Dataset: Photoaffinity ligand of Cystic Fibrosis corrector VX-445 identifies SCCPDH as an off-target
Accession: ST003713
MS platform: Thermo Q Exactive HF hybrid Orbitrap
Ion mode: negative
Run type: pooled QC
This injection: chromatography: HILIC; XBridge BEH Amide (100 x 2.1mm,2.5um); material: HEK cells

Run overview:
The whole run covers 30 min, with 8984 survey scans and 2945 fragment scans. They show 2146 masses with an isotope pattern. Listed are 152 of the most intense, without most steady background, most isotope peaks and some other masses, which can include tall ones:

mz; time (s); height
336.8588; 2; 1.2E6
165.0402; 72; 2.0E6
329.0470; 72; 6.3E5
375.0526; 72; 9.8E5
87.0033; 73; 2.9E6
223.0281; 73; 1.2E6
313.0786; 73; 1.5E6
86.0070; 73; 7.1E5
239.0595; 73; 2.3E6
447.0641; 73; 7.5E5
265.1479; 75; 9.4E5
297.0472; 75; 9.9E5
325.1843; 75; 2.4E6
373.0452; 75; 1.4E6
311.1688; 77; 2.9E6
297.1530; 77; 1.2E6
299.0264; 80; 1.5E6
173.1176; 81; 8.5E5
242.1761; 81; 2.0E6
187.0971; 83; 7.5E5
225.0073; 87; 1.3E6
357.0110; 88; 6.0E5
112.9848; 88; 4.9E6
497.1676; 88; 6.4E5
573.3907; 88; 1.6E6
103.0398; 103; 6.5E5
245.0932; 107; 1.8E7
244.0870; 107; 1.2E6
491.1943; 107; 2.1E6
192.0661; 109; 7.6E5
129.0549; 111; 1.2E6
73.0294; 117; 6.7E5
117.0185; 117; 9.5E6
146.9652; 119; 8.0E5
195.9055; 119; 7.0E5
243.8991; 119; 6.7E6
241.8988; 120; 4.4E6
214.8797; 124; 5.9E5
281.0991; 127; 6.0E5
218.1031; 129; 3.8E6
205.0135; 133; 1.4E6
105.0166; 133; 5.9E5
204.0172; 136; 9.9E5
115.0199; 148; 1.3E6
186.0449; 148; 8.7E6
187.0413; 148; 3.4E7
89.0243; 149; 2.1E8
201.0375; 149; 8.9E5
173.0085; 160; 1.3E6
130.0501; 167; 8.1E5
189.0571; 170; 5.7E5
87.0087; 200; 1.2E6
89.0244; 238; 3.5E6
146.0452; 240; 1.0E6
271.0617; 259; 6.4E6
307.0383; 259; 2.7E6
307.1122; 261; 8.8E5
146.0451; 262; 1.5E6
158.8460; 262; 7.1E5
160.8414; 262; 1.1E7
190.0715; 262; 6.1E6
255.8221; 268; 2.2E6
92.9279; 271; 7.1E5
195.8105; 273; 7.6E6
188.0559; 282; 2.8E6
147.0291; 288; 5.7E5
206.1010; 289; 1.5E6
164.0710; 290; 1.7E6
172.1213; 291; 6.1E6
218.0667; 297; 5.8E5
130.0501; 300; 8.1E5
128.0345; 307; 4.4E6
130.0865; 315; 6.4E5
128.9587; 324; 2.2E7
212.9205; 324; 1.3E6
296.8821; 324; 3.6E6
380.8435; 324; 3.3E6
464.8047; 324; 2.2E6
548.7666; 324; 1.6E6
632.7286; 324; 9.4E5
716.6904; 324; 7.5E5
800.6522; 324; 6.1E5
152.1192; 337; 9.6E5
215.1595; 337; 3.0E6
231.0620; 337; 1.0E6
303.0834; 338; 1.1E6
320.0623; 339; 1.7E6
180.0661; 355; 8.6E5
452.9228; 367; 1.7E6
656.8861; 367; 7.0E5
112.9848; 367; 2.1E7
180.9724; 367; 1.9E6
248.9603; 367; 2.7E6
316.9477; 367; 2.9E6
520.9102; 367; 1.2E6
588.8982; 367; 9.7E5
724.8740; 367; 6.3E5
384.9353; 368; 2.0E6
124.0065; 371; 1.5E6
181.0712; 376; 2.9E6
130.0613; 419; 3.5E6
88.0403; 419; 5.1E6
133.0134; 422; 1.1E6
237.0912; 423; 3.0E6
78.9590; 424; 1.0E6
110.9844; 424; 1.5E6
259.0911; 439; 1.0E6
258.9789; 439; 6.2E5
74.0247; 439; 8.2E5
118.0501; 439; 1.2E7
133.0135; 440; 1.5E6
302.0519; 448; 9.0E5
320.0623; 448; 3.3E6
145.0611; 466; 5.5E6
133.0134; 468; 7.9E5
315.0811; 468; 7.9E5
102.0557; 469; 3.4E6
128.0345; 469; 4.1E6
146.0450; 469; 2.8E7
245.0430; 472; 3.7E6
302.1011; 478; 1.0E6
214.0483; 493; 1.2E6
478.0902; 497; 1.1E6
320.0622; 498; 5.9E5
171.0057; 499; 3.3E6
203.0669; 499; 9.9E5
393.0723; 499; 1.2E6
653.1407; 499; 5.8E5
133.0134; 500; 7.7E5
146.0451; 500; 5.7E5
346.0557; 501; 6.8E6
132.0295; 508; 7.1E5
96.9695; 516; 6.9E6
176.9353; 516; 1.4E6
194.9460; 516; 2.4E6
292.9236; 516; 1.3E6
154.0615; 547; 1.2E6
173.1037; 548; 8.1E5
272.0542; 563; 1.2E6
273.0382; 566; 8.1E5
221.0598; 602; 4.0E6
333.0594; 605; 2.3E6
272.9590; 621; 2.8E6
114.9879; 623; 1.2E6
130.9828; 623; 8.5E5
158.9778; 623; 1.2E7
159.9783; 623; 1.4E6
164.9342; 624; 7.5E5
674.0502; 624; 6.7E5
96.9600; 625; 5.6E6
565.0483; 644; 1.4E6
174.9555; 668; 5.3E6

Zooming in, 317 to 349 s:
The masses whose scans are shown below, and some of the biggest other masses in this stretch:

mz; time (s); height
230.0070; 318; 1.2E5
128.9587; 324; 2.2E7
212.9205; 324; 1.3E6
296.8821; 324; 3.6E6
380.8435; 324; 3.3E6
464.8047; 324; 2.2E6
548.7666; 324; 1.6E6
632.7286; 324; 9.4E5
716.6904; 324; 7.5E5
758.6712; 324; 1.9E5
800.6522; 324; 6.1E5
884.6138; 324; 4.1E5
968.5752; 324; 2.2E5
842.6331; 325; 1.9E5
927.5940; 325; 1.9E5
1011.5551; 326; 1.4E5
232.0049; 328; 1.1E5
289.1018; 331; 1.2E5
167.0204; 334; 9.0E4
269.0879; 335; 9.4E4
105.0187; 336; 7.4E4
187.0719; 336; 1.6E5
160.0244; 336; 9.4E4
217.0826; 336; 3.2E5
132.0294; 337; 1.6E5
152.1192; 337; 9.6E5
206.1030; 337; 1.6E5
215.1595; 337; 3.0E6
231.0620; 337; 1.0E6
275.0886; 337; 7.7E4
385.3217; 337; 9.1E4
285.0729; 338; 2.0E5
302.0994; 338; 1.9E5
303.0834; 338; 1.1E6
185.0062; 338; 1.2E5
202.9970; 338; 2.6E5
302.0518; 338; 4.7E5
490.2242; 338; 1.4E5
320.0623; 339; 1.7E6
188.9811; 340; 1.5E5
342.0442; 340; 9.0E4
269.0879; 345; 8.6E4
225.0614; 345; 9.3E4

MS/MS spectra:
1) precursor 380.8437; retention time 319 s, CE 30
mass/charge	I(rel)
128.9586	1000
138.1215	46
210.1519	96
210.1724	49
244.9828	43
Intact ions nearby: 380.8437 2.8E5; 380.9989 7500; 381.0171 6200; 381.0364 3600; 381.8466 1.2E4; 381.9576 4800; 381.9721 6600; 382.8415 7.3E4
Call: Likely inorganic or metal-containing ion.

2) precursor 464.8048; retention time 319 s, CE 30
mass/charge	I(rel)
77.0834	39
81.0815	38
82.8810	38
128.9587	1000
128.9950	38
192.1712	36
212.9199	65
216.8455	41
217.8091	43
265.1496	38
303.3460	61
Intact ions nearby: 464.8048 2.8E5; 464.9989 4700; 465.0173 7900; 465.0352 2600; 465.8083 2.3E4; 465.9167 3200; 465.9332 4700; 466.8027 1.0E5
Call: Likely inorganic or metal-containing ion. A better scan would help confirm this.

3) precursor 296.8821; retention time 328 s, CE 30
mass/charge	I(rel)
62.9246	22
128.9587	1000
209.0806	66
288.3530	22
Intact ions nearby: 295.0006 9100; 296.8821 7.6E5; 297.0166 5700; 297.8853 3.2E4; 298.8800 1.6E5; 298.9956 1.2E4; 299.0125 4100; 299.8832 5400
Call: Likely inorganic or metal-containing ion.

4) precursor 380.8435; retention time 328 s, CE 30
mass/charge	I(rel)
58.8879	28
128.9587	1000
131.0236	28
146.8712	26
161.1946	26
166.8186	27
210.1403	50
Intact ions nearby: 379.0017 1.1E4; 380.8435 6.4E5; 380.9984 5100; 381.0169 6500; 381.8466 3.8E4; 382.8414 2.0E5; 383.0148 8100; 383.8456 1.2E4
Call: Likely inorganic or metal-containing ion.

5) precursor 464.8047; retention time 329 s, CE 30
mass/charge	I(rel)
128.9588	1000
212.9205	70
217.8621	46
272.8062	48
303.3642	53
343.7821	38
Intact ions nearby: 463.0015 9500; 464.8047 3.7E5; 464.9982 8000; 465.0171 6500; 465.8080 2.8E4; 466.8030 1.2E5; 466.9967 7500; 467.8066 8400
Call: Likely inorganic or metal-containing ion.

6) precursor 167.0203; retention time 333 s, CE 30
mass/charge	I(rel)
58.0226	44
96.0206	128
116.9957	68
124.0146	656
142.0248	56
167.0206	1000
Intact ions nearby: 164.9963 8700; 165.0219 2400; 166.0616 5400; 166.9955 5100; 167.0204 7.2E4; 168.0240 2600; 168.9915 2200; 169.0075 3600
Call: Uric acid, O=c1[nH]c(=O)c2[nH]c(O)nc2[nH]1; C5H4N4O3, [M-H]-. No standard was run. Likely class: Imidazopyrimidines.
Peaks: m/z 167.0206 C5H3N4O3- (precursor); m/z 124.0146 C4H2N3O2-; m/z 96.0206 C3H2N3O-
Structure candidates for C5H4N4O3 [M-H]-, most likely first: Uric acid, O=c1[nH]c(=O)c2[nH]c(O)nc2[nH]1: 0.94; not listed: 0.06

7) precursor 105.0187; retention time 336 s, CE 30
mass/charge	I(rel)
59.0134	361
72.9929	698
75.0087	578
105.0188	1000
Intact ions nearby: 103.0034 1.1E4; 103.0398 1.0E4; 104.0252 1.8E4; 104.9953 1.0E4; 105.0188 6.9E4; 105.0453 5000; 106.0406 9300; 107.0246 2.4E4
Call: Best ion formula, uncertain: C3H5O4-.
Peaks: m/z 105.0188 C3H5O4- (precursor); m/z 75.0087 C2H3O3-; m/z 72.9929 C2HO3-; m/z 59.0134 C2H3O2-

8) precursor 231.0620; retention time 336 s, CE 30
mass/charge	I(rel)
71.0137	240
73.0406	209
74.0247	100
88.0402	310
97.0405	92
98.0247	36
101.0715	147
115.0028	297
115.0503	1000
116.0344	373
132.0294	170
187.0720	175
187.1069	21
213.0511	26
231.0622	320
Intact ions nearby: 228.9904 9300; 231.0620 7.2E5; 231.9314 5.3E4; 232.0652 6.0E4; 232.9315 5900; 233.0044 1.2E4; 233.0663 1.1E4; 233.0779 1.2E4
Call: Ion formula C8H11N2O6-; adduct and structure open. Likely class: Carboxylic acids and derivatives.
Peaks: m/z 231.0622 C8H11N2O6- (precursor); m/z 187.0720 C7H11N2O4-; m/z 132.0294 C4H6NO4-; m/z 116.0344 C4H6NO3-; m/z 115.0503 C4H7N2O2-; m/z 115.0028 C4H3O4-; m/z 101.0715 C4H9N2O-; m/z 97.0405 C4H5N2O-; m/z 88.0402 C3H6NO2-; m/z 74.0247 C2H4NO2-; m/z 73.0406 C2H5N2O-; m/z 71.0137 C3H3O2-

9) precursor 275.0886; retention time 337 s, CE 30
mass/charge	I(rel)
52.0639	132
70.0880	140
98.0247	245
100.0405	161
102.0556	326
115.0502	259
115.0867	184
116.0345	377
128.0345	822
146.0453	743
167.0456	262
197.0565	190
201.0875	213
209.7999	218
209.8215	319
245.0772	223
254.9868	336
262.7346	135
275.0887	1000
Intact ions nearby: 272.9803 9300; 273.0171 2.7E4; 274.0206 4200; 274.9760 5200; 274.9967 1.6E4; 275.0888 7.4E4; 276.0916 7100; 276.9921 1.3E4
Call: Neutral losses: CH2O to 245.0772, C2H2O3 to 201.0875, C5H7NO3 to 146.0453. Tentative formulas, best first: C10H15N2O7-, score 0.67. The first would be C10H16N2O7 as [M-H]-. Under C10H15N2O7-: assigned product ions: 245.0772 C9H13N2O6-, 201.0875 C8H13N2O4-, 197.0565 C8H9N2O4-, 167.0456 C7H7N2O3-, 146.0453 C5H8NO4-, 128.0345 C5H6NO3-, 116.0345 C4H6NO3-, 115.0867 C5H11N2O-, 115.0502 C4H7N2O2-, 102.0556 C4H8NO2-, 100.0405 C4H6NO2-, 98.0247 C4H4NO2-. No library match.

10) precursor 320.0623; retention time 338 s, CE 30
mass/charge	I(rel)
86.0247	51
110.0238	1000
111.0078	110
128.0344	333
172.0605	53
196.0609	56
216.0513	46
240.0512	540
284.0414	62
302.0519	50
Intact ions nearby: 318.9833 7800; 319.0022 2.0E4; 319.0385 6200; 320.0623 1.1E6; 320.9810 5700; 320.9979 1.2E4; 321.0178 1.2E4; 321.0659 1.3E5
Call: Likely formula C11H15NO10 ([M-H]-, ion C11H14NO10-). Likely class: Carboxylic acids and derivatives.
Peaks: m/z 302.0519 C11H12NO9-; m/z 284.0414 C11H10NO8-; m/z 240.0512 C10H10NO6-; m/z 216.0513 C8H10NO6-; m/z 196.0609 C9H10NO4-; m/z 172.0605 C7H10NO4-; m/z 128.0344 C5H6NO3-; m/z 111.0078 C5H3O3-; m/z 110.0238 C5H4NO2-; m/z 86.0247 C3H4NO2-
Structure candidates for C11H15NO10 [M-H]-, most likely first: O=C(O)CCC(NC(=O)CC(O)(CC(=O)O)C(=O)O)C(=O)O: 0.47; O=C(O)CCC(NC(=O)C(O)(CC(=O)O)CC(=O)O)C(=O)O: 0.30; not listed: 0.23

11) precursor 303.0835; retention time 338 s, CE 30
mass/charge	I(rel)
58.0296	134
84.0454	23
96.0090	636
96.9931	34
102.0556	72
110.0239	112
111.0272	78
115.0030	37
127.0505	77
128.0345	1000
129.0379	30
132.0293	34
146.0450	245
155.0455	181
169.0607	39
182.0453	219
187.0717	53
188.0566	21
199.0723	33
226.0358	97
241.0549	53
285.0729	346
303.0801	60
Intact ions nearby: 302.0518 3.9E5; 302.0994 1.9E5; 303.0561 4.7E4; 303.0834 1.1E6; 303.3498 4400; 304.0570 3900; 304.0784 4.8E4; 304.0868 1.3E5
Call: [M-H]- of spaglumic acid (C11H16N2O8); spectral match. C(=O)(O)CC(NC(C)=O)C(=O)NC(CCC(=O)O)C(=O)O. (Organic acids and derivatives > Carboxylic acids and derivatives).
Peaks: m/z 303.0801 C11H15N2O8- (precursor); m/z 285.0729 C11H13N2O7-; m/z 226.0358 C9H8NO6-; m/z 182.0453 C8H8NO4-; m/z 155.0455 C6H7N2O3-; m/z 146.0450 C5H8NO4- from *NC(CCC(=O)O)C(=O)O; m/z 128.0345 C5H6NO3- from *C(CC(=O)O)NC(C)=O; m/z 102.0556 C4H8NO2-; m/z 96.9931 C4HO3-; m/z 96.0090 C4H2NO2-; m/z 84.0454 C4H6NO-; m/z 58.0296 C2H4NO-

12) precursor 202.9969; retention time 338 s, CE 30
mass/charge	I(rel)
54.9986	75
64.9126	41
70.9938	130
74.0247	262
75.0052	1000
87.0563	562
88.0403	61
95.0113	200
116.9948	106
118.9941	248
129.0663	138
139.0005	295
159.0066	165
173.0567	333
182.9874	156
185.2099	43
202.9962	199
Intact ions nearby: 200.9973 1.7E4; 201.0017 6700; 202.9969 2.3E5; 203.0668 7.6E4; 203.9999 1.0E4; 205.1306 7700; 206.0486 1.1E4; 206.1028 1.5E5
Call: Likely formula C5H4F4O4 ([M-H]-, ion C5H3F4O4-).
Peaks: m/z 202.9962 C5H3F4O4- (precursor); m/z 159.0066 C4H3F4O2-; m/z 139.0005 C4H2F3O2-; m/z 118.9941 C4HF2O2-; m/z 116.9948 C5F3-; m/z 95.0113 C3H2F3-; m/z 75.0052 C3HF2-
Structure candidates for C5H4F4O4 [M-H]-, most likely first: 2,2,4,4-tetrafluoropentanedioic acid, O=C(O)C(F)(F)CC(F)(F)C(=O)O: 0.31; 2,2,3,3-tetrafluoropentanedioic acid, O=C(O)CC(F)(F)C(F)(F)C(=O)O: 0.21; 2,2,3,4-tetrafluoropentanedioic acid, O=C(O)C(F)C(F)C(F)(F)C(=O)O: 0.07; not listed: 0.41

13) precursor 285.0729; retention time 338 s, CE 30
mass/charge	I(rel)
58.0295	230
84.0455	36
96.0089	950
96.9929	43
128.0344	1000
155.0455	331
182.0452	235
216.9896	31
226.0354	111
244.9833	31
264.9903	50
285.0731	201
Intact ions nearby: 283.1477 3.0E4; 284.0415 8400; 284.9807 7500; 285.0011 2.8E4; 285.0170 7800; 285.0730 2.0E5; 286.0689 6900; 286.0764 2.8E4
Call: Appears at about the same time as scan 11, and together they fit one molecule, C11H16N2O8, as [M-H]- there and [M-H-H2O]- here. So this ion is probably C11H13N2O7-.
Peaks: m/z 285.0731 C11H13N2O7- (precursor); m/z 226.0354 C9H8NO6-; m/z 182.0452 C8H8NO4-; m/z 155.0455 C6H7N2O3-; m/z 128.0344 C5H6NO3-; m/z 96.9929 C4HO3-; m/z 96.0089 C4H2NO2-; m/z 58.0295 C2H4NO-

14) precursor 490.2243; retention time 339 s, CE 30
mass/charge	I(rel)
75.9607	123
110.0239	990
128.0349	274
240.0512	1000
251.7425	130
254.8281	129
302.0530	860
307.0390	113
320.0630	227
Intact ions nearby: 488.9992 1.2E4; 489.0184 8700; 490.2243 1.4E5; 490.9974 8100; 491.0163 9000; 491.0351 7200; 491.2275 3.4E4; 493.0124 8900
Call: Tentative formulas, best first: C22H36NO11-, score 0.36. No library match.

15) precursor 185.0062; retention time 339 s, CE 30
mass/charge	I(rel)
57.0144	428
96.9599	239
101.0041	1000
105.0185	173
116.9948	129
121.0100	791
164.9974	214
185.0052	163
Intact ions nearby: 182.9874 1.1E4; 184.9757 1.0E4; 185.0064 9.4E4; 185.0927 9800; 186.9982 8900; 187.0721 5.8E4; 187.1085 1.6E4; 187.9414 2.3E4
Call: Ion formula C5H4F3O4-; adduct and structure open.
Peaks: m/z 185.0052 C5H4F3O4- (precursor); m/z 121.0100 C4H3F2O2-; m/z 57.0144 C3H2F-

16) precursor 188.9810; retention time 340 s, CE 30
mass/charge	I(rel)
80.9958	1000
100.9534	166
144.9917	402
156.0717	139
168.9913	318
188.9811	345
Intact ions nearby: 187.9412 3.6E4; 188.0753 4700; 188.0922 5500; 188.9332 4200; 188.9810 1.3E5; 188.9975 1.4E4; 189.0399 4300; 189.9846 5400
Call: [M-H]- of C4H2F4O4, probably 2,2,3,3-tetrafluorobutanedioic acid, O=C(O)C(F)(F)C(F)(F)C(=O)O.
Peaks: m/z 188.9811 C4HF4O4- (precursor); m/z 144.9917 C3HF4O2-; m/z 80.9958 C2F3-
Structure candidates for C4H2F4O4 [M-H]-, most likely first: 2,2,3,3-tetrafluorobutanedioic acid, O=C(O)C(F)(F)C(F)(F)C(=O)O: 0.72; not listed: 0.28

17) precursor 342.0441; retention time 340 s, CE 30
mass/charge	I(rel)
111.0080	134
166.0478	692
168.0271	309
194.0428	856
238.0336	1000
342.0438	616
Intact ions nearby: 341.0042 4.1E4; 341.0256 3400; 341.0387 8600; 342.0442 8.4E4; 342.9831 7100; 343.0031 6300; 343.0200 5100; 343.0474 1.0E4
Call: Comes out with scan 10, and together they fit one molecule, C11H15NO10, as [M-H]- there and [M+Na-2H]- here. So this ion is probably C11H13NNaO10-.
Peaks: m/z 342.0438 C11H13NNaO10- (precursor); m/z 194.0428 C7H9NNaO4-; m/z 168.0271 C5H7NNaO4-; m/z 166.0478 C6H9NNaO3-; m/z 111.0080 C5H3O3-

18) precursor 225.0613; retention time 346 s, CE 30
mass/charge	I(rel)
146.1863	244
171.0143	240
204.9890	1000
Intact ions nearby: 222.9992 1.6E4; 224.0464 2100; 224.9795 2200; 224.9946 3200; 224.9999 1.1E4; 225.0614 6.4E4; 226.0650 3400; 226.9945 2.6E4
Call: Best ion formula, uncertain: C7H13O8-. Some main peaks are unassigned, so the spectrum may be mixed.

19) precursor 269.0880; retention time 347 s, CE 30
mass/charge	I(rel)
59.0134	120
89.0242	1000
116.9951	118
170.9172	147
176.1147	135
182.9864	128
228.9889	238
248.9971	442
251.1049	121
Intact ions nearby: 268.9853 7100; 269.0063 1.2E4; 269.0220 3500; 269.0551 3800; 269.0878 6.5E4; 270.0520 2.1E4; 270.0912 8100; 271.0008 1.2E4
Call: Best ion formula, uncertain: C9H17O9-.

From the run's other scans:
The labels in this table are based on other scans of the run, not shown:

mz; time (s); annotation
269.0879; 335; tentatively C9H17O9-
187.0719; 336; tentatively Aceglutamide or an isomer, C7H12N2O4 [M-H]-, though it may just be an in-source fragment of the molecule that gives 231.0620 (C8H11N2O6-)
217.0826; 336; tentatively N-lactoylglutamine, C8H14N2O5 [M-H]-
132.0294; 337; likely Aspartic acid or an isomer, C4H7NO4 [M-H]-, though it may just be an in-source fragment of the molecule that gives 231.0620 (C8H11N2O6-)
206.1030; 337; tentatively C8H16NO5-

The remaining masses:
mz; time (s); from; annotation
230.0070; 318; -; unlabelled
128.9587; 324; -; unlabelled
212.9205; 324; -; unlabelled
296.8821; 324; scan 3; probably an inorganic or metal-containing ion
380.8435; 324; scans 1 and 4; probably an inorganic or metal-containing ion
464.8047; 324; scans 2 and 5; probably an inorganic or metal-containing ion
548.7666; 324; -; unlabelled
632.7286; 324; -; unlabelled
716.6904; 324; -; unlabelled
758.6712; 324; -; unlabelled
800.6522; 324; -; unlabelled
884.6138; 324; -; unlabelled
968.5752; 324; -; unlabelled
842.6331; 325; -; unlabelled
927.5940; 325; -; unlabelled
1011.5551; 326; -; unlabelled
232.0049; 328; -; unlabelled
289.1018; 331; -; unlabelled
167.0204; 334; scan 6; Uric acid, C5H4N4O3 [M-H]-
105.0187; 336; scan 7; tentatively C3H5O4-
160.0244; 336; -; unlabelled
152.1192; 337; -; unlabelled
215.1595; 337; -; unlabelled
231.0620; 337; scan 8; C8H11N2O6-
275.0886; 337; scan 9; unlabelled
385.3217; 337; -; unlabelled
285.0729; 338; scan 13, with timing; probably [M-H-H2O]- of the molecule that gives 303.0834 (putatively spaglumic acid)
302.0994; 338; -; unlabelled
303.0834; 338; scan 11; putatively spaglumic acid, C11H16N2O8 [M-H]-
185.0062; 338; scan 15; C5H4F3O4-
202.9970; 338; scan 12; probably C5H4F4O4 [M-H]-
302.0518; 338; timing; probably [M-H-H2O]- of the molecule that gives 320.0623 (C11H15NO10)
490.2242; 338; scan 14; unlabelled
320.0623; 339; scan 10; probably C11H15NO10 [M-H]-
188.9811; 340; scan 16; likely 2,2,3,3-tetrafluorobutanedioic acid, C4H2F4O4 [M-H]-
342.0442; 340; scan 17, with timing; probably [M+Na-2H]- of the molecule that gives 320.0623 (C11H15NO10)
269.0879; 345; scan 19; tentatively C9H17O9-
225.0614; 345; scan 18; tentatively C7H13O8- (the spectrum may be mixed)

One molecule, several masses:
- At 338 s, 2 masses probably come from one molecule, putatively spaglumic acid (C11H16N2O8): 303.0834 [M-H]- and 285.0729 [M-H-H2O]-.
- At 339 s, 3 masses probably come from one molecule, C11H15NO10: 320.0623 [M-H]-, 342.0442 [M+Na-2H]- and 302.0518 [M-H-H2O]-.